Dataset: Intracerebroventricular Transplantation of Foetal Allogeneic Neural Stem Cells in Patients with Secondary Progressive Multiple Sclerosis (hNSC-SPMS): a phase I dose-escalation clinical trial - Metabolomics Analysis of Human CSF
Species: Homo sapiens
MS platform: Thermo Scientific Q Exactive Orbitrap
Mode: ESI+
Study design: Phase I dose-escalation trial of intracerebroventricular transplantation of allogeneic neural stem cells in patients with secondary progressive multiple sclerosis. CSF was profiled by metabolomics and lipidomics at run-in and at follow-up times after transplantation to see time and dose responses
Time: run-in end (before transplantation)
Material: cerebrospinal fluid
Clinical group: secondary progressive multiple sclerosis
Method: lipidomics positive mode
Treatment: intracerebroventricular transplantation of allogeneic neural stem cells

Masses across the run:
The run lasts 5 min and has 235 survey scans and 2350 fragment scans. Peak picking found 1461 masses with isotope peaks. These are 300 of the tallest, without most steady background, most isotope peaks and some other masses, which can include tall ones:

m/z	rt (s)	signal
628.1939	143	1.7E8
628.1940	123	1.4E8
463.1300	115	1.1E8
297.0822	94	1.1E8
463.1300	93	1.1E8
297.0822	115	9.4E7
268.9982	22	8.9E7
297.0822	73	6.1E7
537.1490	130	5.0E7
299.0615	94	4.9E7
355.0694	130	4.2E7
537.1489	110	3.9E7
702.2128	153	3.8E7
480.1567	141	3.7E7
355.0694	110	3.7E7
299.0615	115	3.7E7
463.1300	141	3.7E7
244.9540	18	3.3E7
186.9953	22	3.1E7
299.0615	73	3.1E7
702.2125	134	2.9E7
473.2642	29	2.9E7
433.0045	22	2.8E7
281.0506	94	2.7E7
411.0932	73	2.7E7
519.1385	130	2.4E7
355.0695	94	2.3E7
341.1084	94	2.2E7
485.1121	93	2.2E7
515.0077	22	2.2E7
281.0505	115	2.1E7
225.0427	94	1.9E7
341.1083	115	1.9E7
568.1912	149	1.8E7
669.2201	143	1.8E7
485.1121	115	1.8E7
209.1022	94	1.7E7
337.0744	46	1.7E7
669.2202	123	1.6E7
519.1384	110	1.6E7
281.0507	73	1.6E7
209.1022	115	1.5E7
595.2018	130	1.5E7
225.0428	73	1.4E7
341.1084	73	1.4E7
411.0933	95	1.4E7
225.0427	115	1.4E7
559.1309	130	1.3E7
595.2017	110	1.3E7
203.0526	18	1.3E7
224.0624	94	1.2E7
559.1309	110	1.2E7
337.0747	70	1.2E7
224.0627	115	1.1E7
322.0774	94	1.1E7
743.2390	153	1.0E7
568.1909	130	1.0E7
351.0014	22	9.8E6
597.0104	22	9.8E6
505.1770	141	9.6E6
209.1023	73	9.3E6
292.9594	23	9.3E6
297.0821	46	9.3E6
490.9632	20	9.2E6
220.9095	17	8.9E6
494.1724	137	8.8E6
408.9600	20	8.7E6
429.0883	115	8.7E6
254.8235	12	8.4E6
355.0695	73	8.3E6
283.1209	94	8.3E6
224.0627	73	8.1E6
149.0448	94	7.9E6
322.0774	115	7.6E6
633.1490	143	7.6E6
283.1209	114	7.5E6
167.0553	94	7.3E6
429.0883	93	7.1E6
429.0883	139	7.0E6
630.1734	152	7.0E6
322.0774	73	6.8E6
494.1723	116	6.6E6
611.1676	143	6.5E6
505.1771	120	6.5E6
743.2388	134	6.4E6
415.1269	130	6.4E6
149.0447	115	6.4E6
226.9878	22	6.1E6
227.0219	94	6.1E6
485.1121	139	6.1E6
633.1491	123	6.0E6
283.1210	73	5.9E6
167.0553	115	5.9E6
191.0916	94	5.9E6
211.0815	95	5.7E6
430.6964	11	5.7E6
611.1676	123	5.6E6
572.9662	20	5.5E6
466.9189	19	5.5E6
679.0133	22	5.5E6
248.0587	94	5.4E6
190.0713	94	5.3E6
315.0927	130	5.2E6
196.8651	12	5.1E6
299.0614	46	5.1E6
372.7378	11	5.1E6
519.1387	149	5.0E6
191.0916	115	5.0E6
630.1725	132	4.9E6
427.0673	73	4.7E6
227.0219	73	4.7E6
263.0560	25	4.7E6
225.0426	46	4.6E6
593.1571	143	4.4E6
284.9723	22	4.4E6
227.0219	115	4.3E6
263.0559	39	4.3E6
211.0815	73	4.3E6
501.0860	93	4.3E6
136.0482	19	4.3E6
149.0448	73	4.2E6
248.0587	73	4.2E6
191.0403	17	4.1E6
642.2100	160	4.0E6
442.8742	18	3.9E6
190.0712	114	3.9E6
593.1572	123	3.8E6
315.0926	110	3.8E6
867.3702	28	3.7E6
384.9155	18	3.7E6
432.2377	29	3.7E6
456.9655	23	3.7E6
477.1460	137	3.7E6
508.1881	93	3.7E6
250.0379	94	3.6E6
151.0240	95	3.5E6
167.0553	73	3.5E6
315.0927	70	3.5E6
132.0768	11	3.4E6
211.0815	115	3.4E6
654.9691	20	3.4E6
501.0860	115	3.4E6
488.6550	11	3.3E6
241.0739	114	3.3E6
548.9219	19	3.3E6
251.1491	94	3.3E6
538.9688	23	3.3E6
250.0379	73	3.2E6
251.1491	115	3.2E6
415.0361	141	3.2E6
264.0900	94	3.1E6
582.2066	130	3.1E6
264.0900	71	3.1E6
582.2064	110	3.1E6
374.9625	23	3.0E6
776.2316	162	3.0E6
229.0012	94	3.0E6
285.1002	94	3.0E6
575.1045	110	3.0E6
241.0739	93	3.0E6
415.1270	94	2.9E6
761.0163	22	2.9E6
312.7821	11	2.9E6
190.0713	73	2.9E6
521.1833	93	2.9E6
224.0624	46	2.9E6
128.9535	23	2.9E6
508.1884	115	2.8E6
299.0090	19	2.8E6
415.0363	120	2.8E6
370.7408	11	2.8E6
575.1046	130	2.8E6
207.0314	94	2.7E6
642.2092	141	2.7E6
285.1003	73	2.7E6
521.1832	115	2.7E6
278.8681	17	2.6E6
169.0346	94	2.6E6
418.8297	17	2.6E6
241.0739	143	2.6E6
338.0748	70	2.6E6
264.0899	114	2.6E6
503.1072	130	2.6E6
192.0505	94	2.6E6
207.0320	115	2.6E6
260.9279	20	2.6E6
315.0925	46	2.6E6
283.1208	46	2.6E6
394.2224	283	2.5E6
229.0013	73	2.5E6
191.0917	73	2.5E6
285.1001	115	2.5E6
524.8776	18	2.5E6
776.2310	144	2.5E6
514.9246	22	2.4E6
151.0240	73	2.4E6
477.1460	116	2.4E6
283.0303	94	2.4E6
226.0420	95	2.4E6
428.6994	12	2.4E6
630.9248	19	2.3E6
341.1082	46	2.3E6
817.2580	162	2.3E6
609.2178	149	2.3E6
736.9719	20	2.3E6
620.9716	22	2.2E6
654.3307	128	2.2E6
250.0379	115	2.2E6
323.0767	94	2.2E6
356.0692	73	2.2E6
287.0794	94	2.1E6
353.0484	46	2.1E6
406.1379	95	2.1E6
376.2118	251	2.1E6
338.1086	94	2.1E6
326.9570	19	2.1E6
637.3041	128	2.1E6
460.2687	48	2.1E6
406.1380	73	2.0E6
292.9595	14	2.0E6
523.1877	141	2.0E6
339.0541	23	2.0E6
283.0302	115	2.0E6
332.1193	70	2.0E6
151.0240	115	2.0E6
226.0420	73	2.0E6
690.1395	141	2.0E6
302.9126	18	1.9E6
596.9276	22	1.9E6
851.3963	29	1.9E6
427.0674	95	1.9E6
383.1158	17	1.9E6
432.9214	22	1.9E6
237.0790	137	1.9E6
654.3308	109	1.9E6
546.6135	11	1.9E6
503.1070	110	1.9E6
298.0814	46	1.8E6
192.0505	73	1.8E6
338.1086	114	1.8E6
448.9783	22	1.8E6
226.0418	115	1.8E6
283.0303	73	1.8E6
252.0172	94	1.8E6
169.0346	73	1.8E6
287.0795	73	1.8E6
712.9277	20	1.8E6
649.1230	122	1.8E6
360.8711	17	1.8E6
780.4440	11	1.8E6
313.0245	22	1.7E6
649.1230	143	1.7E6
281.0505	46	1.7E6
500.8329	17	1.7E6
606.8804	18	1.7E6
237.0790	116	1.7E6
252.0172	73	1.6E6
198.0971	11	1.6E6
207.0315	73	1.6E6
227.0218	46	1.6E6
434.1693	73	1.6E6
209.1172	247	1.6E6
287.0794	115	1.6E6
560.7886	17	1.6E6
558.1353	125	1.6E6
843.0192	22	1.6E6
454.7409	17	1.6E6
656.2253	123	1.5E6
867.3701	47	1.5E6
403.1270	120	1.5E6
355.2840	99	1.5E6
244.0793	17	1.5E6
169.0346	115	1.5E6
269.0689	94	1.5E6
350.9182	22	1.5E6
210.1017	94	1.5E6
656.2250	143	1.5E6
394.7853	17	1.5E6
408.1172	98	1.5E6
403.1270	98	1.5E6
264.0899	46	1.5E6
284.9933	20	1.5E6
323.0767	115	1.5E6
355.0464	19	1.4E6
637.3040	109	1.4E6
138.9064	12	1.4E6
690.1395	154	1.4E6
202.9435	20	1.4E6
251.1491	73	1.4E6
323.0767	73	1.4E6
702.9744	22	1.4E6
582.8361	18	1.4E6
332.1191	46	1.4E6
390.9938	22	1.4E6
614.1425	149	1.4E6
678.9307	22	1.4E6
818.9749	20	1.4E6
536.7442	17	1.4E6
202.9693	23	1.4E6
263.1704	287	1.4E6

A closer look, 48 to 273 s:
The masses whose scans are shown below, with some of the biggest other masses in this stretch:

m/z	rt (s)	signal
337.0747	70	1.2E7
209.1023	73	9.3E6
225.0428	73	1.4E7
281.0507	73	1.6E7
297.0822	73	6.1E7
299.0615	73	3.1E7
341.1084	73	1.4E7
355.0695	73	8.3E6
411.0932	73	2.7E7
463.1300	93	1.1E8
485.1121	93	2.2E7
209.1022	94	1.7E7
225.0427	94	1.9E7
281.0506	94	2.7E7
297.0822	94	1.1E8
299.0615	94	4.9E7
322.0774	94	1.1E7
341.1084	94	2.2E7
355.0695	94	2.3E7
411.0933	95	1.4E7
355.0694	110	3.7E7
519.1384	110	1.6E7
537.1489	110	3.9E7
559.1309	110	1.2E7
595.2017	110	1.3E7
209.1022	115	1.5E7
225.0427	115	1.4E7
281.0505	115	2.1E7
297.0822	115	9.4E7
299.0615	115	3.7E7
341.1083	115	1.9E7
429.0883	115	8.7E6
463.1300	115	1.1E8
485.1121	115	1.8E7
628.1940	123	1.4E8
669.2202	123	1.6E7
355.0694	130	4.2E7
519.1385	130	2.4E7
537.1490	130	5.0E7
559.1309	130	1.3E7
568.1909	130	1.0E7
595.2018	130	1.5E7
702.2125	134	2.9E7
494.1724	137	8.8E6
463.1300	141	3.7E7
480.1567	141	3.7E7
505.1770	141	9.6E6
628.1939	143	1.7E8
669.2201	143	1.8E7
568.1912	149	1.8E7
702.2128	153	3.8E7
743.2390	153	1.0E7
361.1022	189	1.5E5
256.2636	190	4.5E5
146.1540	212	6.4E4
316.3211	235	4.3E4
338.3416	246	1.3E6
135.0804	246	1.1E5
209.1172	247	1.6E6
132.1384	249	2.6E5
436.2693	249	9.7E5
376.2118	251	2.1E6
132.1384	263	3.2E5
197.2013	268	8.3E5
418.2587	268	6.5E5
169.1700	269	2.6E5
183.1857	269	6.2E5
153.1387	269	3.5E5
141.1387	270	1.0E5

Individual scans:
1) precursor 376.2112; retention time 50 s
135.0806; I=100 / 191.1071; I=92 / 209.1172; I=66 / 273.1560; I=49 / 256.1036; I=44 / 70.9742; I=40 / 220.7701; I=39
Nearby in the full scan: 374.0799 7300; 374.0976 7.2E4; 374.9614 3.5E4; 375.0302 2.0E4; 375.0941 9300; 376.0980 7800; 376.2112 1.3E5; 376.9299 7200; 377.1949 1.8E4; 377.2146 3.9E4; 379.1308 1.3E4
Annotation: Likely Bisphenol A (2,3-dihydroxypropyl) glycidyl ether, CC(C)(c1ccc(OCC(O)CO)cc1)c1ccc(OCC2CO2)cc1 (C21H26O5, [M+NH4]+). Likely class: Benzene and substituted derivatives.
Possible structures for C21H26O5 [M+NH4]+ (probability):
  Bisphenol A (2,3-dihydroxypropyl) glycidyl ether, CC(C)(c1ccc(OCC(O)CO)cc1)c1ccc(OCC2CO2)cc1 0.82
  something else 0.18

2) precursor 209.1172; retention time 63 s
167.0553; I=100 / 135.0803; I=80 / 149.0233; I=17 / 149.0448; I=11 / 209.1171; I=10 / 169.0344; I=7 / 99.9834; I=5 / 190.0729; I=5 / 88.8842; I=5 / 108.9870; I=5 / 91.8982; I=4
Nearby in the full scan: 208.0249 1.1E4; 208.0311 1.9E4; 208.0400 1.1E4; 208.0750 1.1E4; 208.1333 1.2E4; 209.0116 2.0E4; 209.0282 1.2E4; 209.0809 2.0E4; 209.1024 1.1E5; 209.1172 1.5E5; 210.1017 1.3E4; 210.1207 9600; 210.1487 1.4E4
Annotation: This mass peaks at the same time as that of scan 1, which has this ion among its fragments, so it may be a piece formed before the scan. Without that clue: Ion formula C12H17O3+; adduct and structure open. Possibly formed in the source. Much of the strong signal is not assigned to this ion. The spectrum may be mixed.

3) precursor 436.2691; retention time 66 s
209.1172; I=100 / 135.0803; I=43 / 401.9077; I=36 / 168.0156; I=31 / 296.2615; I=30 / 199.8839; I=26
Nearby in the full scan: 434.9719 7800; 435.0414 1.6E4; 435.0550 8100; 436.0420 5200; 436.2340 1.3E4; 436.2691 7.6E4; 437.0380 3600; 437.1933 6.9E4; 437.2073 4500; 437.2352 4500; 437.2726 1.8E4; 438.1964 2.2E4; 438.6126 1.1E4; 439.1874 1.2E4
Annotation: Tentative composition C24H38NO6+. This scan alone may not settle the call.

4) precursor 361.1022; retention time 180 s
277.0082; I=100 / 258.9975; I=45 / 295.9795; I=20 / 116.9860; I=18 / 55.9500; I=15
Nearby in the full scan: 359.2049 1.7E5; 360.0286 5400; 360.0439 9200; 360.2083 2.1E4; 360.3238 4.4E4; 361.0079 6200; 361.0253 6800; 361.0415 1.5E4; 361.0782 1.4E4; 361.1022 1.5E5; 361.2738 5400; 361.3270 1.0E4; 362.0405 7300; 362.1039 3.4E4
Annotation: No formula scored well. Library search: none.

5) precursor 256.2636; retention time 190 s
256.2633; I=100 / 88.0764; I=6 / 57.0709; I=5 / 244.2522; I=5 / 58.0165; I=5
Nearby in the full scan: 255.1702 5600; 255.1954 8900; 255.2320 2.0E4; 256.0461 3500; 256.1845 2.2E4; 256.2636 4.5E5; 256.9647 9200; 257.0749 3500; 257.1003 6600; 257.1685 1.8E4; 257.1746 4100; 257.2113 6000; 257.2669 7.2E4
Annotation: Ion formula C16H34NO+; adduct and structure open.
Possible structures for C16H33NO [M+H]+ (probability):
  4-Dodecylmorpholine, CCCCCCCCCCCCN1CCOCC1 0.20
  something else 0.80

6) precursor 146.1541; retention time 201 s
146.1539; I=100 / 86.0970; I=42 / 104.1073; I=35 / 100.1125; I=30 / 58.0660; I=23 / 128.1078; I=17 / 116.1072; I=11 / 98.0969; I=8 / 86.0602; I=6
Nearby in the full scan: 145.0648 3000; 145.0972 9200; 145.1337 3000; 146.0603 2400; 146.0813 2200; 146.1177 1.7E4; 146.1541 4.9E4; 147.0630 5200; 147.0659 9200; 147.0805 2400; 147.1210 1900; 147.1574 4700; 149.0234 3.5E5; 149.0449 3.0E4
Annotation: C8H20NO+; most likely C8H19NO as [M+H]+. No structure assigned.

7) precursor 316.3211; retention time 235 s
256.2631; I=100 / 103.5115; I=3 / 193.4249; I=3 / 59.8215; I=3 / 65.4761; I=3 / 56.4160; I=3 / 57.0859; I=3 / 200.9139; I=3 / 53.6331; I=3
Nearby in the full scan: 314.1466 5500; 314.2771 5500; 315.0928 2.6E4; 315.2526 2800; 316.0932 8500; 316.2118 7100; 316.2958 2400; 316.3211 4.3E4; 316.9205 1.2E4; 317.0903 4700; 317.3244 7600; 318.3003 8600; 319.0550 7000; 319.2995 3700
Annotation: Ion formula C19H42NO2+; adduct and structure open.
Possible structures for C19H38O2 [M+NH4]+ (probability):
  FA 19:0, CCCCCCCCCCCCCCCCCCC(=O)O 0.11
  something else 0.89

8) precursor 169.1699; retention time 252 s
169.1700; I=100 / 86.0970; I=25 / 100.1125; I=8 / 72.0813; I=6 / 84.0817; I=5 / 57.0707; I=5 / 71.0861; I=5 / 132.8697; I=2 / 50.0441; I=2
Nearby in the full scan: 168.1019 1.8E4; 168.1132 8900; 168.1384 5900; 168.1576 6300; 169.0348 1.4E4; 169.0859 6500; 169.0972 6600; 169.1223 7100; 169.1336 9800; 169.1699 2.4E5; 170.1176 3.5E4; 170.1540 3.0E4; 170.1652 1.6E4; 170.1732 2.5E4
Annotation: Ion formula C10H21N2+; adduct and structure open.

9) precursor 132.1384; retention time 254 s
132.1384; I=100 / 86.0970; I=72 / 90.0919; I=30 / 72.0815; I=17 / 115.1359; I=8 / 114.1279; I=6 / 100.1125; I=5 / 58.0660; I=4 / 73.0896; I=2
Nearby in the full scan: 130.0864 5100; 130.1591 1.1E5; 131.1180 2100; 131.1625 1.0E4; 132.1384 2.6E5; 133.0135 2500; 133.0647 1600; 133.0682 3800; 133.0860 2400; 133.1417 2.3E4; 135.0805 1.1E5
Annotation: Ion formula C7H18NO+; adduct and structure open. Likely class: Organonitrogen compounds.

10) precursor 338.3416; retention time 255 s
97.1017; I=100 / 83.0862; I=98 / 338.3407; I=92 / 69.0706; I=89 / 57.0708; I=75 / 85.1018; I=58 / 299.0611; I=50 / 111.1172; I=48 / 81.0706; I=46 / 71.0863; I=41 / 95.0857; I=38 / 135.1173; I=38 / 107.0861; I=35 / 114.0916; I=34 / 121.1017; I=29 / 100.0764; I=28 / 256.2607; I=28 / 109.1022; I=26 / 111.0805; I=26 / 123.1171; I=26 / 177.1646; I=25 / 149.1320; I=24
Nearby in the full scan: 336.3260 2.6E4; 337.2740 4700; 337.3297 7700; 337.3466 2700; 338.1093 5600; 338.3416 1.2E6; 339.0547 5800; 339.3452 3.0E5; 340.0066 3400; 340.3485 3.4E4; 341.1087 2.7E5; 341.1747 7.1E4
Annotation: C22H43NO, [M+H]+: FA 22:1 amide or an isomer (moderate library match). Belongs to fatty acid amide.

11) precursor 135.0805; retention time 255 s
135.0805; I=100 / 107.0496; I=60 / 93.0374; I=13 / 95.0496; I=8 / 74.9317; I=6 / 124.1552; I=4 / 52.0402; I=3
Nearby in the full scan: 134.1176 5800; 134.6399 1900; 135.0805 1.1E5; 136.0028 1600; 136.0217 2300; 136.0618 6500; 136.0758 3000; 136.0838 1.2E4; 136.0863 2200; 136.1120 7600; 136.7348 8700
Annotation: Ion formula C9H11O+; adduct and structure open. Possibly formed in the source.

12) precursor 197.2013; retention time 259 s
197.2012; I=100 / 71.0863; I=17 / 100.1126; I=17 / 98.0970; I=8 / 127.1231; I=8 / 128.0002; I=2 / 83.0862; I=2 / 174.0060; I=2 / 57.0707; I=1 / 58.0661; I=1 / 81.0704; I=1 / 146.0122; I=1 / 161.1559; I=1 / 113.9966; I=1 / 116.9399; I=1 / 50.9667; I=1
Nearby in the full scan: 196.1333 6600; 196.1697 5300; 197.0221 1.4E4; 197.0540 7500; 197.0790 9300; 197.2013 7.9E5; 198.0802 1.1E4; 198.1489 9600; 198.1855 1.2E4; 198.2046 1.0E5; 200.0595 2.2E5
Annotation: Ion formula C12H25N2+; adduct and structure open.

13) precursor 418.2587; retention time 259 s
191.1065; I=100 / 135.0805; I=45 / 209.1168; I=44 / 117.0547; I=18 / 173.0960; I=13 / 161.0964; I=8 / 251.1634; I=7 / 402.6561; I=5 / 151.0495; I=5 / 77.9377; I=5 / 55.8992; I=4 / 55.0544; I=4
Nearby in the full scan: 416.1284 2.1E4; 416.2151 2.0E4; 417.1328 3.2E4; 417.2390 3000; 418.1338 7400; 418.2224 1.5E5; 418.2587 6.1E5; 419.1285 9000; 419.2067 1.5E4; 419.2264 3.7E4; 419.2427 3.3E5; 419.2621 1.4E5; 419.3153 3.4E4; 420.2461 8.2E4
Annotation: Ion formula C24H36NO5+; adduct and structure open. Likely class: Benzene and substituted derivatives.

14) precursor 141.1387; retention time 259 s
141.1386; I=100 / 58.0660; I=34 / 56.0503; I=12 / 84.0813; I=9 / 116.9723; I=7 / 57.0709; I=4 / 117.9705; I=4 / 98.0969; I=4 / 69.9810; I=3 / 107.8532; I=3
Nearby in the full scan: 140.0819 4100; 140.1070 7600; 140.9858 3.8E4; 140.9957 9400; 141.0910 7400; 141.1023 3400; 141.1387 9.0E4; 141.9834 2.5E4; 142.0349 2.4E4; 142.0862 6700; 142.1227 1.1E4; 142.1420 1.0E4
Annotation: Ion formula C8H17N2+; adduct and structure open.

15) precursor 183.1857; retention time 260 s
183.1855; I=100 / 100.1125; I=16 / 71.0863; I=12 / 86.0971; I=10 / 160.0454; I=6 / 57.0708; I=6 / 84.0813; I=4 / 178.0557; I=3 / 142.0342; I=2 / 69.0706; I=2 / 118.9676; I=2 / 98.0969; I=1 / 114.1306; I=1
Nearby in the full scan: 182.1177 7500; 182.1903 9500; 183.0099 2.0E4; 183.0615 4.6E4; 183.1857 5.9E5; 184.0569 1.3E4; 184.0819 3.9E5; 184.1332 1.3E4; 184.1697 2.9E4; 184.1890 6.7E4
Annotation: Ion formula C11H23N2+; adduct and structure open.

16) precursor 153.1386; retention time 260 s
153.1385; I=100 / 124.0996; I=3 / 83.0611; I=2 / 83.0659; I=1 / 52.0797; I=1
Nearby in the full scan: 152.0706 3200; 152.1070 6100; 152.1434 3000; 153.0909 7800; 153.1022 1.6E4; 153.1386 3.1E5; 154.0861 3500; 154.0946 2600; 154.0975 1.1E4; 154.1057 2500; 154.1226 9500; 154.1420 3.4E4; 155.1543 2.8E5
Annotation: Ion formula C9H17N2+; adduct and structure open.

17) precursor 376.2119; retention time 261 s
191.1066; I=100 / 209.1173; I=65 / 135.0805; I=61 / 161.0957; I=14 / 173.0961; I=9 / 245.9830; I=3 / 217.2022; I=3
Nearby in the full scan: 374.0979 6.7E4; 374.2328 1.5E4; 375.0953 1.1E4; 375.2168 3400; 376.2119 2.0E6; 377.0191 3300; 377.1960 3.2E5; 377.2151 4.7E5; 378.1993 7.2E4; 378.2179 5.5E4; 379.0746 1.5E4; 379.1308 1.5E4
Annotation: Bisphenol A (2,3-dihydroxypropyl) glycidyl ether, C21H26O5, [M+NH4]+, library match (level 2). SMILES CC(C)(c1ccc(OCC(O)CO)cc1)c1ccc(OCC2CO2)cc1

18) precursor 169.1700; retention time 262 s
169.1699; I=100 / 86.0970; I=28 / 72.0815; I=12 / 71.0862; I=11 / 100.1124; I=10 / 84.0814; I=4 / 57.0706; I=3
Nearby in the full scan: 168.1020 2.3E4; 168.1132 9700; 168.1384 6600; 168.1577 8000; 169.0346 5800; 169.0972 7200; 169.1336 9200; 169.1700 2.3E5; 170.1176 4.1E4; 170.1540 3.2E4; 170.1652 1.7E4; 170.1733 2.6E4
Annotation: Ion formula C10H21N2+; adduct and structure open.

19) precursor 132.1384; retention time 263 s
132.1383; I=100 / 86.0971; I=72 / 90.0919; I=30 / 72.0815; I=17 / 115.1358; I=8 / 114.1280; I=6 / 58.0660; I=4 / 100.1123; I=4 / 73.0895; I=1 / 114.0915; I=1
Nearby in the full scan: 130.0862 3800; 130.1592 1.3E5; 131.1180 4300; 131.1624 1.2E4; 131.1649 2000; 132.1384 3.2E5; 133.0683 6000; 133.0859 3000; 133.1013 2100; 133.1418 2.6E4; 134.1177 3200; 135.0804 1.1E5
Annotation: Ion formula C7H18NO+; adduct and structure open. Likely class: Organonitrogen compounds.

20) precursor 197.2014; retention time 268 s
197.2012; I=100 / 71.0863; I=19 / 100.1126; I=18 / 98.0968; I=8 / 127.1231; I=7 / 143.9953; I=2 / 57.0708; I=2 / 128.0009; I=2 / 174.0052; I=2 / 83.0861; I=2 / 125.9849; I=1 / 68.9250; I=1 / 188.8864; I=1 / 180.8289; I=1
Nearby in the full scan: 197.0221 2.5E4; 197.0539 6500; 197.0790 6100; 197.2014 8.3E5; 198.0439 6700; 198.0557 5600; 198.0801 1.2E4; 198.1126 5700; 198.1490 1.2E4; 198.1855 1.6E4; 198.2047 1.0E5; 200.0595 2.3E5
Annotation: Ion formula C12H25N2+; adduct and structure open.

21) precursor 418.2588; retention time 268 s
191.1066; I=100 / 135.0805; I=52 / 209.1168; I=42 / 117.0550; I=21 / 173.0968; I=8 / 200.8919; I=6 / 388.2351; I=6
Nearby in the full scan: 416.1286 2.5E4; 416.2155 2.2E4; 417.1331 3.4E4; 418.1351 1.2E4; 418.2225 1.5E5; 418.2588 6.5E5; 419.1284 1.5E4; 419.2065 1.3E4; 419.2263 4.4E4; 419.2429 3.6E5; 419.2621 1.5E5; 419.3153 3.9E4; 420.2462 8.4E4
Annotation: Ion formula C24H36NO5+; adduct and structure open. Likely class: Benzene and substituted derivatives.

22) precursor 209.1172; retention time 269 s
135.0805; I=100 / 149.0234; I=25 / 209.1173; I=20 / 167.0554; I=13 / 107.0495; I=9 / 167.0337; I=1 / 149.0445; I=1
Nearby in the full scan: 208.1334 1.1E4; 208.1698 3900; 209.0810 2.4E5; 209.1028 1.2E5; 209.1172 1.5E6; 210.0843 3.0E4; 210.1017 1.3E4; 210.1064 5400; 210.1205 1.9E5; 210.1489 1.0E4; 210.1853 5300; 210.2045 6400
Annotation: This mass peaks at the same time as that of scan 1, whose fragments include this mass, so it may be a piece formed before the scan. From this scan alone: Ion formula C12H17O3+; adduct and structure open. Possibly formed in the source.

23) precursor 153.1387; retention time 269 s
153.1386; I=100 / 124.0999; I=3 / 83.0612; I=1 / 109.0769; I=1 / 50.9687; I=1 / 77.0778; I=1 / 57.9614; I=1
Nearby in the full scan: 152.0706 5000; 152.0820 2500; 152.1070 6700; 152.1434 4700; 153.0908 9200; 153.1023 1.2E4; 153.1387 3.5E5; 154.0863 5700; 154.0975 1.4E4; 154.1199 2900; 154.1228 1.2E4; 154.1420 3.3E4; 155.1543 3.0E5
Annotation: Ion formula C9H17N2+; adduct and structure open.

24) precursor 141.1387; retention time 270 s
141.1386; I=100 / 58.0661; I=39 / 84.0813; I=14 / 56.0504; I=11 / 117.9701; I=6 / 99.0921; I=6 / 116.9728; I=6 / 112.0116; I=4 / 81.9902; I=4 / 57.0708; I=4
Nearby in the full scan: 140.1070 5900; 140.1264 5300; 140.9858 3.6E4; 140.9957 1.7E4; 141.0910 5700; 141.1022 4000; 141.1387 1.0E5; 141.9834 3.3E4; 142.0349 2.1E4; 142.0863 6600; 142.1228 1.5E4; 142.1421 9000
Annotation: Ion formula C8H17N2+; adduct and structure open.

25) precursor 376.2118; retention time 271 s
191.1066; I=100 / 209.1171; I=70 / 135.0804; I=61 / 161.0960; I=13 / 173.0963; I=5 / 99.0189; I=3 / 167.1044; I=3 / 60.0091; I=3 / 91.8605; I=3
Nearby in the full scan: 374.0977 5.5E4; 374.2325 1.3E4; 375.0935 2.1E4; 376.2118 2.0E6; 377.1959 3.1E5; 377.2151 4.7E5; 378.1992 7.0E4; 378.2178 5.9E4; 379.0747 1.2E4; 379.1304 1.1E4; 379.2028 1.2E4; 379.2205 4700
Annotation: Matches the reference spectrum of Bisphenol A (2,3-dihydroxypropyl) glycidyl ether. Formula C21H26O5, ion [M+NH4]+, structure CC(C)(c1ccc(OCC(O)CO)cc1)c1ccc(OCC2CO2)cc1. A positional isomer or stereoisomer could give the same spectrum.

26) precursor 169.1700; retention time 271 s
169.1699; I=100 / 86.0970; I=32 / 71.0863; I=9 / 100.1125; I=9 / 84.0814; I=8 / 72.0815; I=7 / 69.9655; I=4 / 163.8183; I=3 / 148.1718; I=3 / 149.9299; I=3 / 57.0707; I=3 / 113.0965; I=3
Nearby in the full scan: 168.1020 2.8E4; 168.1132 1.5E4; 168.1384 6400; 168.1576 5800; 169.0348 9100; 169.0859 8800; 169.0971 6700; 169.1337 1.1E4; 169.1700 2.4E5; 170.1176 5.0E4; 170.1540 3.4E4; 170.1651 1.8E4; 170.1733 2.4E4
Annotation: Ion formula C10H21N2+; adduct and structure open.

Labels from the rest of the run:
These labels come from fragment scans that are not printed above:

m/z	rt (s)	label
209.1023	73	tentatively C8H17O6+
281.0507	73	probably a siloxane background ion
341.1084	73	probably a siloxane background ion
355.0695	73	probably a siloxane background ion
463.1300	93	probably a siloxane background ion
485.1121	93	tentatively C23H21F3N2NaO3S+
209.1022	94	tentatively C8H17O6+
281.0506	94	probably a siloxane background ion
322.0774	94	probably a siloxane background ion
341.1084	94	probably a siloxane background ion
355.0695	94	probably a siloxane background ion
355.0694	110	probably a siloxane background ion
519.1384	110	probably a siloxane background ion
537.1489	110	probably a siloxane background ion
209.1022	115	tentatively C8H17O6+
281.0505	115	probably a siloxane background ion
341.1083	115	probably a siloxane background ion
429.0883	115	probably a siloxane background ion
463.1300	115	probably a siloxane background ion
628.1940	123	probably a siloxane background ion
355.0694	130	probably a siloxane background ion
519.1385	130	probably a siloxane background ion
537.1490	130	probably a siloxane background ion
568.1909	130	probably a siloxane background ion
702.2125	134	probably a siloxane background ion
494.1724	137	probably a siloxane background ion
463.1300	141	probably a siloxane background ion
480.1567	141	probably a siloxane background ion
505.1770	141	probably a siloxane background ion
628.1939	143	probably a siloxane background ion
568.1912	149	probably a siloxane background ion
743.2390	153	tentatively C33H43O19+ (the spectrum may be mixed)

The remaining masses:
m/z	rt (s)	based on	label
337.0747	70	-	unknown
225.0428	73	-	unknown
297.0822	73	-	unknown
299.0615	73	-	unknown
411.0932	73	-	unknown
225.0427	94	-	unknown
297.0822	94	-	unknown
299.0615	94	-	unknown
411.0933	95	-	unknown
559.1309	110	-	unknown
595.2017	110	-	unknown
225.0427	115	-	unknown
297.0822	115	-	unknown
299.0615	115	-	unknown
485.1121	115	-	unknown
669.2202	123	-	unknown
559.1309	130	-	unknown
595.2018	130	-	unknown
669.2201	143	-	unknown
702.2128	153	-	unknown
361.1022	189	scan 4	unknown
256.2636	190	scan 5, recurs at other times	C16H34NO+ (perhaps background, or a peak's tail)
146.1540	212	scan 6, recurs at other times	probably C8H19NO [M+H]+ (perhaps background, or a peak's tail)
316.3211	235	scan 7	C19H42NO2+
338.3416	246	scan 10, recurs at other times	tentatively FA 22:1 amide or an isomer, C22H43NO [M+H]+, usually a lab contaminant (perhaps background, or a peak's tail)
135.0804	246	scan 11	C9H11O+
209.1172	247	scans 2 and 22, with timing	C12H17O3+, probably an in-source fragment of the molecule that gives 376.2118 (C21H26O5), usually a lab contaminant
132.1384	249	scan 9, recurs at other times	C7H18NO+ (perhaps background, or a peak's tail)
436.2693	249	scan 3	tentatively C24H38NO6+
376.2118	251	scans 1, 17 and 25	likely Bisphenol A (2,3-dihydroxypropyl) glycidyl ether, C21H26O5 [M+NH4]+, usually a lab contaminant
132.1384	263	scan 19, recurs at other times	C7H18NO+ (perhaps background, or a peak's tail)
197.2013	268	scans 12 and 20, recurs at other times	C12H25N2+ (perhaps background, or a peak's tail)
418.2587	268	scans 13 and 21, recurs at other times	C24H36NO5+ (perhaps background, or a peak's tail)
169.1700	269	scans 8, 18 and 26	C10H21N2+
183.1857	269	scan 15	C11H23N2+
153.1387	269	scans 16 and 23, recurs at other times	C9H17N2+ (perhaps background, or a peak's tail)
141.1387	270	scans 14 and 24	C8H17N2+

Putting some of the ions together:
- At 251 s, 2 masses probably come from one molecule, likely Bisphenol A (2,3-dihydroxypropyl) glycidyl ether (C21H26O5), usually a lab contaminant: 376.2118 [M+NH4]+ and 209.1172 fragment.